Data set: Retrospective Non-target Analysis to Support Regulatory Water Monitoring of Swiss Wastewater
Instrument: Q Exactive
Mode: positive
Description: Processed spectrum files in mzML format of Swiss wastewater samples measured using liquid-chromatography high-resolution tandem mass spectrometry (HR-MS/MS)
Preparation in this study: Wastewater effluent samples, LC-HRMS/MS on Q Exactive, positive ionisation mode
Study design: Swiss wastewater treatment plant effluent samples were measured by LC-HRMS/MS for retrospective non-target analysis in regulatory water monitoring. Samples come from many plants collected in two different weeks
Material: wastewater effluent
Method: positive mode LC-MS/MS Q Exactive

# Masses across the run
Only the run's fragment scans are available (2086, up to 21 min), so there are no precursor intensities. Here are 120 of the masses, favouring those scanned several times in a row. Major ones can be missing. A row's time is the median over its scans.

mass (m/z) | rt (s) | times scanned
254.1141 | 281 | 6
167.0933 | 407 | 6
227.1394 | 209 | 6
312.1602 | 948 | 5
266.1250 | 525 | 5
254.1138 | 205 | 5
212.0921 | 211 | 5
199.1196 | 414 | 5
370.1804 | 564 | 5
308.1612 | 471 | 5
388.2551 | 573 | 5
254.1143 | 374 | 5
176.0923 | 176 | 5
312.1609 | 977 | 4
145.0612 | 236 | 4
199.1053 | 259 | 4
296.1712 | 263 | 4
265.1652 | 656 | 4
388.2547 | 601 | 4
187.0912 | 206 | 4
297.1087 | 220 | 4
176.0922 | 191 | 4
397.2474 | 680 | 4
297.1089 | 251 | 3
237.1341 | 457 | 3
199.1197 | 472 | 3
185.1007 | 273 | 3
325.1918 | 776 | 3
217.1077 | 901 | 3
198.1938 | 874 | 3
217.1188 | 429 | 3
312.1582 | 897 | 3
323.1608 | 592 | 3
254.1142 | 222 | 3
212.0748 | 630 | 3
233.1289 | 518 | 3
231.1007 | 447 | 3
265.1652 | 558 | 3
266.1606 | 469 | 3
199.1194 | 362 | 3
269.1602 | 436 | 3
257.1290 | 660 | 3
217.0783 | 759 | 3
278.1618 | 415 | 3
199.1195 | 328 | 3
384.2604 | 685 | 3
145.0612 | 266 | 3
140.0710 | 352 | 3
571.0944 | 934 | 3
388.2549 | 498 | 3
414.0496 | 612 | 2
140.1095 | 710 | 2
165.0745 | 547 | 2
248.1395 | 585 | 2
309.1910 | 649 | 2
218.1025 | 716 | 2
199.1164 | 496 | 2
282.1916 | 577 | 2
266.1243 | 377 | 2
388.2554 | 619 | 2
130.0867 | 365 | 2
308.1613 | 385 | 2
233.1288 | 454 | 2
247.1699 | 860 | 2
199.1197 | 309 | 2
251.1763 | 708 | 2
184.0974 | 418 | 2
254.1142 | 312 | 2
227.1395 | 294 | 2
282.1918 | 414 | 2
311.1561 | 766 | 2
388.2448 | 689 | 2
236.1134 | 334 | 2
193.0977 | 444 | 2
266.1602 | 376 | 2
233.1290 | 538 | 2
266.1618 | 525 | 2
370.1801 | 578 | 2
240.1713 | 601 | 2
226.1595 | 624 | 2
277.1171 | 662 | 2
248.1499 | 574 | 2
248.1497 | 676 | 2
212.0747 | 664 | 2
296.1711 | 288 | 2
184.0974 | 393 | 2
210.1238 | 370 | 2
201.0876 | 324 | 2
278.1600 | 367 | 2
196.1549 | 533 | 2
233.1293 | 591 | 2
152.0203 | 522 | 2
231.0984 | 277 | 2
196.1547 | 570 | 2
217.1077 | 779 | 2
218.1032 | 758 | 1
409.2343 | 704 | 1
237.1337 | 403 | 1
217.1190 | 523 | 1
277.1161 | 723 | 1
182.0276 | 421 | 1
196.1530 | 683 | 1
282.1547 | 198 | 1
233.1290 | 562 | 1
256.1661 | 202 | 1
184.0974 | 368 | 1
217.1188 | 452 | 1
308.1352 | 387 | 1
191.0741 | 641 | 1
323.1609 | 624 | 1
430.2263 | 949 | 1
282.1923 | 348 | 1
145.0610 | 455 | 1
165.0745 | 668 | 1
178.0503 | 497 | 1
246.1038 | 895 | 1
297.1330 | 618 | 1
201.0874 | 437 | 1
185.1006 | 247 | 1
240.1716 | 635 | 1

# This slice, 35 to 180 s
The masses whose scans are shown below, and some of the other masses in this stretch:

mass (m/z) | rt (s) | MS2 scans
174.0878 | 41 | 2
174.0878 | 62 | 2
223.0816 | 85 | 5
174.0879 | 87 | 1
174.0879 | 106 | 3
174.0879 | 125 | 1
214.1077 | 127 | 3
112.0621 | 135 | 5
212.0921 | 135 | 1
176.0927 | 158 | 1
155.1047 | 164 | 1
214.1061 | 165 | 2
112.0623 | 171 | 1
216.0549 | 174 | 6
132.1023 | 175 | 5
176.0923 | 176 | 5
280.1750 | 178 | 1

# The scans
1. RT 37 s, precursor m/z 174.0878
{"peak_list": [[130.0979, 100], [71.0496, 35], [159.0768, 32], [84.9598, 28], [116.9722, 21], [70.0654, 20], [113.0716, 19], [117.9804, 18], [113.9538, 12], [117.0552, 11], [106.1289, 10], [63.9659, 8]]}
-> Ion formula probably C6H12N3O3+. Estimated probability 0.71.
Fragment ions: m/z 70.0654 C4H8N+; m/z 71.0496 C4H7O+; m/z 113.0716 C5H9N2O+ (CH3NO2 lost); m/z 117.0552 C5H9O3+ (CH3N3 lost); m/z 130.0979 C5H12N3O+ (CO2 lost)
Structure candidates for C6H11N3O3 [M+H]+, most likely first: 2-oxoarginine, N=C(N)NCCCC(=O)C(=O)O 0.33; something else 0.67

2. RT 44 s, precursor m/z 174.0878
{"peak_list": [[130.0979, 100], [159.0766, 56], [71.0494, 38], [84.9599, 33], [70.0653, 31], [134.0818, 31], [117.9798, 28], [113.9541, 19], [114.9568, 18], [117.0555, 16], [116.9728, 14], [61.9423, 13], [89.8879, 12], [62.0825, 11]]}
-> Ion formula probably C6H12N3O3+. Estimated probability 0.71.
Fragment ions: m/z 70.0653 C4H8N+; m/z 71.0494 C4H7O+; m/z 117.0555 C5H9O3+ (CH3N3 lost); m/z 130.0979 C5H12N3O+ (CO2 lost); m/z 134.0818 C5H12NO3+ (CN2 lost)
Structure candidates for C6H11N3O3 [M+H]+, most likely first: 2-oxoarginine, N=C(N)NCCCC(=O)C(=O)O 0.33; something else 0.67

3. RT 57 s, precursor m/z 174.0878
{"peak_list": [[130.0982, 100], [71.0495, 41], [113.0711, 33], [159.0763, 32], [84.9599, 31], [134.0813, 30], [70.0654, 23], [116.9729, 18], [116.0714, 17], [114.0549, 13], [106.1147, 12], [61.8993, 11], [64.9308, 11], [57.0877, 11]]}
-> Ion formula probably C6H12N3O3+. Estimated probability 0.71.
Fragment ions: m/z 70.0654 C4H8N+; m/z 71.0495 C4H7O+; m/z 113.0711 C5H9N2O+ (CH3NO2 lost); m/z 114.0549 C5H8NO2+ (CH4N2O lost); m/z 116.0714 C5H10NO2+ (CH2N2O lost); m/z 130.0982 C5H12N3O+ (CO2 lost); m/z 134.0813 C5H12NO3+ (CN2 lost)
Structure candidates for C6H11N3O3 [M+H]+, most likely first: 2-oxoarginine, N=C(N)NCCCC(=O)C(=O)O 0.33; something else 0.67

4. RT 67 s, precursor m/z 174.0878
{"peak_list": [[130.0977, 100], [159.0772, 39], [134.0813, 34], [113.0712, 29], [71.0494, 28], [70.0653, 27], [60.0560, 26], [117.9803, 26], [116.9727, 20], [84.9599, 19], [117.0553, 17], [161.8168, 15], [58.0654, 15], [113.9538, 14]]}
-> Ion formula probably C6H12N3O3+. Estimated probability 0.71.
Fragment ions: m/z 58.0654 C3H8N+; m/z 70.0653 C4H8N+; m/z 71.0494 C4H7O+; m/z 113.0712 C5H9N2O+ (CH3NO2 lost); m/z 117.0553 C5H9O3+ (CH3N3 lost); m/z 130.0977 C5H12N3O+ (CO2 lost); m/z 134.0813 C5H12NO3+ (CN2 lost)
Structure candidates for C6H11N3O3 [M+H]+, most likely first: 2-oxoarginine, N=C(N)NCCCC(=O)C(=O)O 0.33; something else 0.67

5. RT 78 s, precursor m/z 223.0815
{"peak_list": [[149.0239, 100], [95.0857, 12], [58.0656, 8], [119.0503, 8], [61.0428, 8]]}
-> Fragments with one fitting formula: 58.0656 C3H8N+.

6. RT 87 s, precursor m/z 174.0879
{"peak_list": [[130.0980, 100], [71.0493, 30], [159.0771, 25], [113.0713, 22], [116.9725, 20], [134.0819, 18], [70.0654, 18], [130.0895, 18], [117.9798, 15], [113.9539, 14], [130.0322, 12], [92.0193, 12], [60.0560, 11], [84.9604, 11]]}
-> Ion formula probably C6H12N3O3+. Estimated probability 0.71.
Fragment ions: m/z 70.0654 C4H8N+; m/z 71.0493 C4H7O+; m/z 113.0713 C5H9N2O+ (CH3NO2 lost); m/z 130.0980 C5H12N3O+ (CO2 lost); m/z 134.0819 C5H12NO3+ (CN2 lost)
Structure candidates for C6H11N3O3 [M+H]+, most likely first: 2-oxoarginine, N=C(N)NCCCC(=O)C(=O)O 0.33; something else 0.67

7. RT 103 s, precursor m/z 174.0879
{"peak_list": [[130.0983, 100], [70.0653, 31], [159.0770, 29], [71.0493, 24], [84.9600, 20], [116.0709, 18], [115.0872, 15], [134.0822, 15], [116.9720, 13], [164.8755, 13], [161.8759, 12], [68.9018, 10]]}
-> Ion formula probably C6H12N3O3+. Estimated probability 0.71.
Fragment ions: m/z 70.0653 C4H8N+; m/z 71.0493 C4H7O+; m/z 115.0872 C5H11N2O+ (CHNO2 lost); m/z 116.0709 C5H10NO2+ (CH2N2O lost); m/z 130.0983 C5H12N3O+ (CO2 lost); m/z 134.0822 C5H12NO3+ (CN2 lost)
Structure candidates for C6H11N3O3 [M+H]+, most likely first: 2-oxoarginine, N=C(N)NCCCC(=O)C(=O)O 0.33; something else 0.67

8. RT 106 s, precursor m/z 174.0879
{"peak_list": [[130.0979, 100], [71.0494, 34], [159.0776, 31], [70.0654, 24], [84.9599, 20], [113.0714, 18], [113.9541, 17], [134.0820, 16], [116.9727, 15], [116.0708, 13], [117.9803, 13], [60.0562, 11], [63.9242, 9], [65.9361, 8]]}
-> Ion formula probably C6H12N3O3+. Estimated probability 0.71.
Fragment ions: m/z 70.0654 C4H8N+; m/z 71.0494 C4H7O+; m/z 113.0714 C5H9N2O+ (CH3NO2 lost); m/z 116.0708 C5H10NO2+ (CH2N2O lost); m/z 130.0979 C5H12N3O+ (CO2 lost); m/z 134.0820 C5H12NO3+ (CN2 lost)
Structure candidates for C6H11N3O3 [M+H]+, most likely first: 2-oxoarginine, N=C(N)NCCCC(=O)C(=O)O 0.33; something else 0.67

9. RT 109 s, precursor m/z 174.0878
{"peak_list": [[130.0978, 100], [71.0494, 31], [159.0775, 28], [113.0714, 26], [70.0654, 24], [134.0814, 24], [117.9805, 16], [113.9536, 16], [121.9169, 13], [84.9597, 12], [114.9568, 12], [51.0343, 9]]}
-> Ion formula probably C6H12N3O3+. Estimated probability 0.71.
Fragment ions: m/z 70.0654 C4H8N+; m/z 71.0494 C4H7O+; m/z 113.0714 C5H9N2O+ (CH3NO2 lost); m/z 130.0978 C5H12N3O+ (CO2 lost); m/z 134.0814 C5H12NO3+ (CN2 lost)
Structure candidates for C6H11N3O3 [M+H]+, most likely first: 2-oxoarginine, N=C(N)NCCCC(=O)C(=O)O 0.33; something else 0.67

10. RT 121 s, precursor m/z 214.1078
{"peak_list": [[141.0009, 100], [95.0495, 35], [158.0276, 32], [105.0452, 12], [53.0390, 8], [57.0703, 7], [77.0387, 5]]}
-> Ion formula probably C10H16NO4+. This spectrum alone may not be enough to confirm it. Much of the strong signal is not assigned to this ion.

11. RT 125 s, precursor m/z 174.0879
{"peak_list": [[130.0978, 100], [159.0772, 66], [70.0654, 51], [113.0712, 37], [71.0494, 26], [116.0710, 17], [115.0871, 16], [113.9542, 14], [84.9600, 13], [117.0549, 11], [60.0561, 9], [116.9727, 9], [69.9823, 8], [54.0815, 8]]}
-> Ion formula probably C6H12N3O3+. Estimated probability 0.71.
Fragment ions: m/z 70.0654 C4H8N+; m/z 71.0494 C4H7O+; m/z 113.0712 C5H9N2O+ (CH3NO2 lost); m/z 115.0871 C5H11N2O+ (CHNO2 lost); m/z 116.0710 C5H10NO2+ (CH2N2O lost); m/z 117.0549 C5H9O3+ (CH3N3 lost); m/z 130.0978 C5H12N3O+ (CO2 lost)
Structure candidates for C6H11N3O3 [M+H]+, most likely first: 2-oxoarginine, N=C(N)NCCCC(=O)C(=O)O 0.33; something else 0.67

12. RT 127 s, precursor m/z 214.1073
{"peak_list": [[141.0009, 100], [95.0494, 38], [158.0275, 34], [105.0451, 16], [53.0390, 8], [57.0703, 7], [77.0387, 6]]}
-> Fragments with one fitting formula: 105.0451 C6H5N2+, 95.0494 C6H7O+, 77.0387 C6H5+, 57.0703 C4H9+, 53.0390 C4H5+.

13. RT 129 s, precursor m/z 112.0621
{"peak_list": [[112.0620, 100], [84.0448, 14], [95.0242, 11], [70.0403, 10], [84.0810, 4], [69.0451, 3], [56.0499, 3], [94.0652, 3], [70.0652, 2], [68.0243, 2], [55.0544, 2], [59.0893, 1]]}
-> The ion is C3H6N5+.

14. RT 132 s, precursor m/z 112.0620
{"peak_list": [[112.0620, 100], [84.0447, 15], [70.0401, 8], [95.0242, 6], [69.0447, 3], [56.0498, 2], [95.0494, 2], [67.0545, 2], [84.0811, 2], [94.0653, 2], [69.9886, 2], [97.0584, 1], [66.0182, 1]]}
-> The ion is C3H6N5+.

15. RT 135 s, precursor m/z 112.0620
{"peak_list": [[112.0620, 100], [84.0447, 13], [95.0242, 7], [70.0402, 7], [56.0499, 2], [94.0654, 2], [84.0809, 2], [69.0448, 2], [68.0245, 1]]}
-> The ion is C3H6N5+.

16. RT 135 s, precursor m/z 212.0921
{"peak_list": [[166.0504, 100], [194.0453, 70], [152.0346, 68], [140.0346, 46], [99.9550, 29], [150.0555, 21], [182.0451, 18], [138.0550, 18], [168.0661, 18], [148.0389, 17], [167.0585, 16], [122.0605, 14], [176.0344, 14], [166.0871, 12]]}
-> The ion is C10H14NO4+. Estimated probability 0.99.
Fragment ions: m/z 122.0605 C7H8NO+ (C3H6O3 lost); m/z 138.0550 C7H8NO2+ (C3H6O2 lost); m/z 140.0346 C6H6NO3+ (C4H8O lost); m/z 148.0389 C8H6NO2+; m/z 150.0555 C8H8NO2+ (C2H6O2 lost); m/z 152.0346 C7H6NO3+ (C3H8O lost); m/z 166.0504 C8H8NO3+ (C2H6O lost); m/z 166.0871 C9H12NO2+ (CH2O2 lost); m/z 167.0585 C8H9NO3+•; m/z 168.0661 C8H10NO3+ (C2H4O lost); m/z 182.0451 C8H8NO4+ (C2H6 lost)

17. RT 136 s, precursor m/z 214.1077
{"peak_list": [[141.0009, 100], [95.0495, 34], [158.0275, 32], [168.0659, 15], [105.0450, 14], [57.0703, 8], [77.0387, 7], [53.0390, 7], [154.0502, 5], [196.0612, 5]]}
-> Precursor loses C2H6O to 168.0659. Fragments with one fitting formula: 168.0659 C8H10NO3+, 154.0502 C7H8NO3+, 105.0450 C6H5N2+, 95.0495 C6H7O+, 77.0387 C6H5+, 57.0703 C4H9+, 53.0390 C4H5+.

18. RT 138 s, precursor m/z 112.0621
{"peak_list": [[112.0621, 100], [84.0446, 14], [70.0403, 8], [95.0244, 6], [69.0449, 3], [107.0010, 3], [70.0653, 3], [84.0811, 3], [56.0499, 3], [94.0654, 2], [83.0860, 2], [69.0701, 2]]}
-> The ion is C3H6N5+.

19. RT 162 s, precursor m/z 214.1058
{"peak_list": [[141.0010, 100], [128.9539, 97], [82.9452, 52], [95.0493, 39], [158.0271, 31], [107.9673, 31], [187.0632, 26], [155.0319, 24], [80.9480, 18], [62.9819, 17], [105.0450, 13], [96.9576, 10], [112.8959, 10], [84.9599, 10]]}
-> Precursor loses C3H9N to 155.0319. Fragments with one fitting formula: 105.0450 C6H5N2+, 95.0493 C6H7O+.

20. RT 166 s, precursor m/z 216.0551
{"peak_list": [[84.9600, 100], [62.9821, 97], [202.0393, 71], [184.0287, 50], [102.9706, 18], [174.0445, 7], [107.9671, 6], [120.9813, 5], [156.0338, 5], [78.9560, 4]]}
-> Likely calcium adduct ion: CaC7H14NO4+. Estimated probability 0.68.

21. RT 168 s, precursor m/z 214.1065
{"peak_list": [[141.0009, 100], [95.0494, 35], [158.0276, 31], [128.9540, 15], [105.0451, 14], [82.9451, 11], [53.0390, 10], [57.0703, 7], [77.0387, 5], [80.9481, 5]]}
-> Fragments with one fitting formula: 105.0451 C6H5N2+, 95.0494 C6H7O+, 77.0387 C6H5+, 57.0703 C4H9+, 53.0390 C4H5+.

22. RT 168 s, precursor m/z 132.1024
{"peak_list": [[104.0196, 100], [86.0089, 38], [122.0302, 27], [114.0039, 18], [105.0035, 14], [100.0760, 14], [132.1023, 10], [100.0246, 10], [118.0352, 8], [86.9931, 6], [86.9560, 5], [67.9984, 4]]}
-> Likely formula C6H13NO2 ([M+H]+, ion C6H14NO2+). Much of the strong signal is not assigned to this ion.

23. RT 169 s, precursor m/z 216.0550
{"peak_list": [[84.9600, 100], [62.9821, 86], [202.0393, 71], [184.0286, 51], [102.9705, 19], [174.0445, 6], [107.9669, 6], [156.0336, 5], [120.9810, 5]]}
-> Likely calcium adduct ion: CaC7H14NO4+. Estimated probability 0.68.

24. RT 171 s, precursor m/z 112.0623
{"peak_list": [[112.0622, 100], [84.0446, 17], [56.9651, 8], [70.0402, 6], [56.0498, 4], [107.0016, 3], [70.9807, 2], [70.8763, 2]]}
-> The ion is C3H6N5+.

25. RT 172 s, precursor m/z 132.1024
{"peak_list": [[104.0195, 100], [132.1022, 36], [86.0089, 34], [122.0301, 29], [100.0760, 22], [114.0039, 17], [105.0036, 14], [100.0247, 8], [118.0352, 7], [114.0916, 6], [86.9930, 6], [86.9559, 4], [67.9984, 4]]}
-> Likely formula C6H13NO2 ([M+H]+, ion C6H14NO2+). Much of the strong signal is not assigned to this ion.

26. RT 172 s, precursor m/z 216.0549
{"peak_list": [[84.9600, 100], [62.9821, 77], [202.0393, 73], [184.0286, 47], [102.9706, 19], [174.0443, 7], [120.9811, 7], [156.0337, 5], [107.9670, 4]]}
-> Likely calcium adduct ion: CaC7H14NO4+. Estimated probability 0.68.

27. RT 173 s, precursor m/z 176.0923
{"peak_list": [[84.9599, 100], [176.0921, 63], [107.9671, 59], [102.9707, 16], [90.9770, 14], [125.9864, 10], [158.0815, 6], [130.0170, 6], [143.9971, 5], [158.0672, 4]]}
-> Ion formula probably C7H14NO4+. This spectrum alone may not be enough to confirm it. Much of the strong signal is not assigned to this ion.

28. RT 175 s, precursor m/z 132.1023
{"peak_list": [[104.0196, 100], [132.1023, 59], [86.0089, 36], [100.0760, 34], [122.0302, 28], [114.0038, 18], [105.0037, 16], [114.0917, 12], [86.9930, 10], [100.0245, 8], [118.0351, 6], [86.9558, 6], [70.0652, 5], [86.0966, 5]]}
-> Likely formula C6H13NO2 ([M+H]+, ion C6H14NO2+). Much of the strong signal is not assigned to this ion.

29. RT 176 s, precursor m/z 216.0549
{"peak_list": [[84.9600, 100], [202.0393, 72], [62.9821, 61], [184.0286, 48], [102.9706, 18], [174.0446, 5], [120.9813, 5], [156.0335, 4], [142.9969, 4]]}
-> Likely calcium adduct ion: CaC7H14NO4+. Estimated probability 0.68.

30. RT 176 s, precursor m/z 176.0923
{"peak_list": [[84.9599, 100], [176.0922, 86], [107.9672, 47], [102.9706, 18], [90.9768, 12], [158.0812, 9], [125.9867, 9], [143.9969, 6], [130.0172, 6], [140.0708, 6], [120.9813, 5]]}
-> Ion formula probably C7H14NO4+. This spectrum alone may not be enough to confirm it. Much of the strong signal is not assigned to this ion.

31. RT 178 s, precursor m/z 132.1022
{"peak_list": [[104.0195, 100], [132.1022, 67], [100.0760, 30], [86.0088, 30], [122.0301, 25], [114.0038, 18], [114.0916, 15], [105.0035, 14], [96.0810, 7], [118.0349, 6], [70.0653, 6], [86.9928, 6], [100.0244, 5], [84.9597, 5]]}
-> Likely formula C6H13NO2 ([M+H]+, ion C6H14NO2+). Much of the strong signal is not assigned to this ion.

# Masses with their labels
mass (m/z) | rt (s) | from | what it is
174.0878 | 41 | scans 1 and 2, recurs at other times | tentatively C6H12N3O3+ (perhaps background, or a peak's tail)
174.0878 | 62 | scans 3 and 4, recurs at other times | tentatively C6H12N3O3+ (perhaps background, or a peak's tail)
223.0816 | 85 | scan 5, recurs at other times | unknown (perhaps background, or a peak's tail)
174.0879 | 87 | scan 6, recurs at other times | tentatively C6H12N3O3+ (perhaps background, or a peak's tail)
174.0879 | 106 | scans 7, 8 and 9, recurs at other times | tentatively C6H12N3O3+ (perhaps background, or a peak's tail)
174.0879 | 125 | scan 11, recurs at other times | tentatively C6H12N3O3+ (perhaps background, or a peak's tail)
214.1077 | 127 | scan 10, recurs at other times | tentatively C10H16NO4+ (the spectrum may be mixed) (perhaps background, or a peak's tail)
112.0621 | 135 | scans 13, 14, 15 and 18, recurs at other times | probably C3H6N5+ (perhaps background, or a peak's tail)
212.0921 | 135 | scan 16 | C10H14NO4+
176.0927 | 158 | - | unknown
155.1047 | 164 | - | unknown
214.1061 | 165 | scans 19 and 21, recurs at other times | unknown (perhaps background, or a peak's tail)
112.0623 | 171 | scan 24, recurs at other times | probably C3H6N5+ (perhaps background, or a peak's tail)
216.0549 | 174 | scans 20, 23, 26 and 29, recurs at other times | probably a calcium adduct ion (perhaps background, or a peak's tail)
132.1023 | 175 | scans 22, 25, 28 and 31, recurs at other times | probably C6H13NO2 [M+H]+ (the spectrum may be mixed) (perhaps background, or a peak's tail)
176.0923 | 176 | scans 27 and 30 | tentatively C7H14NO4+ (the spectrum may be mixed)
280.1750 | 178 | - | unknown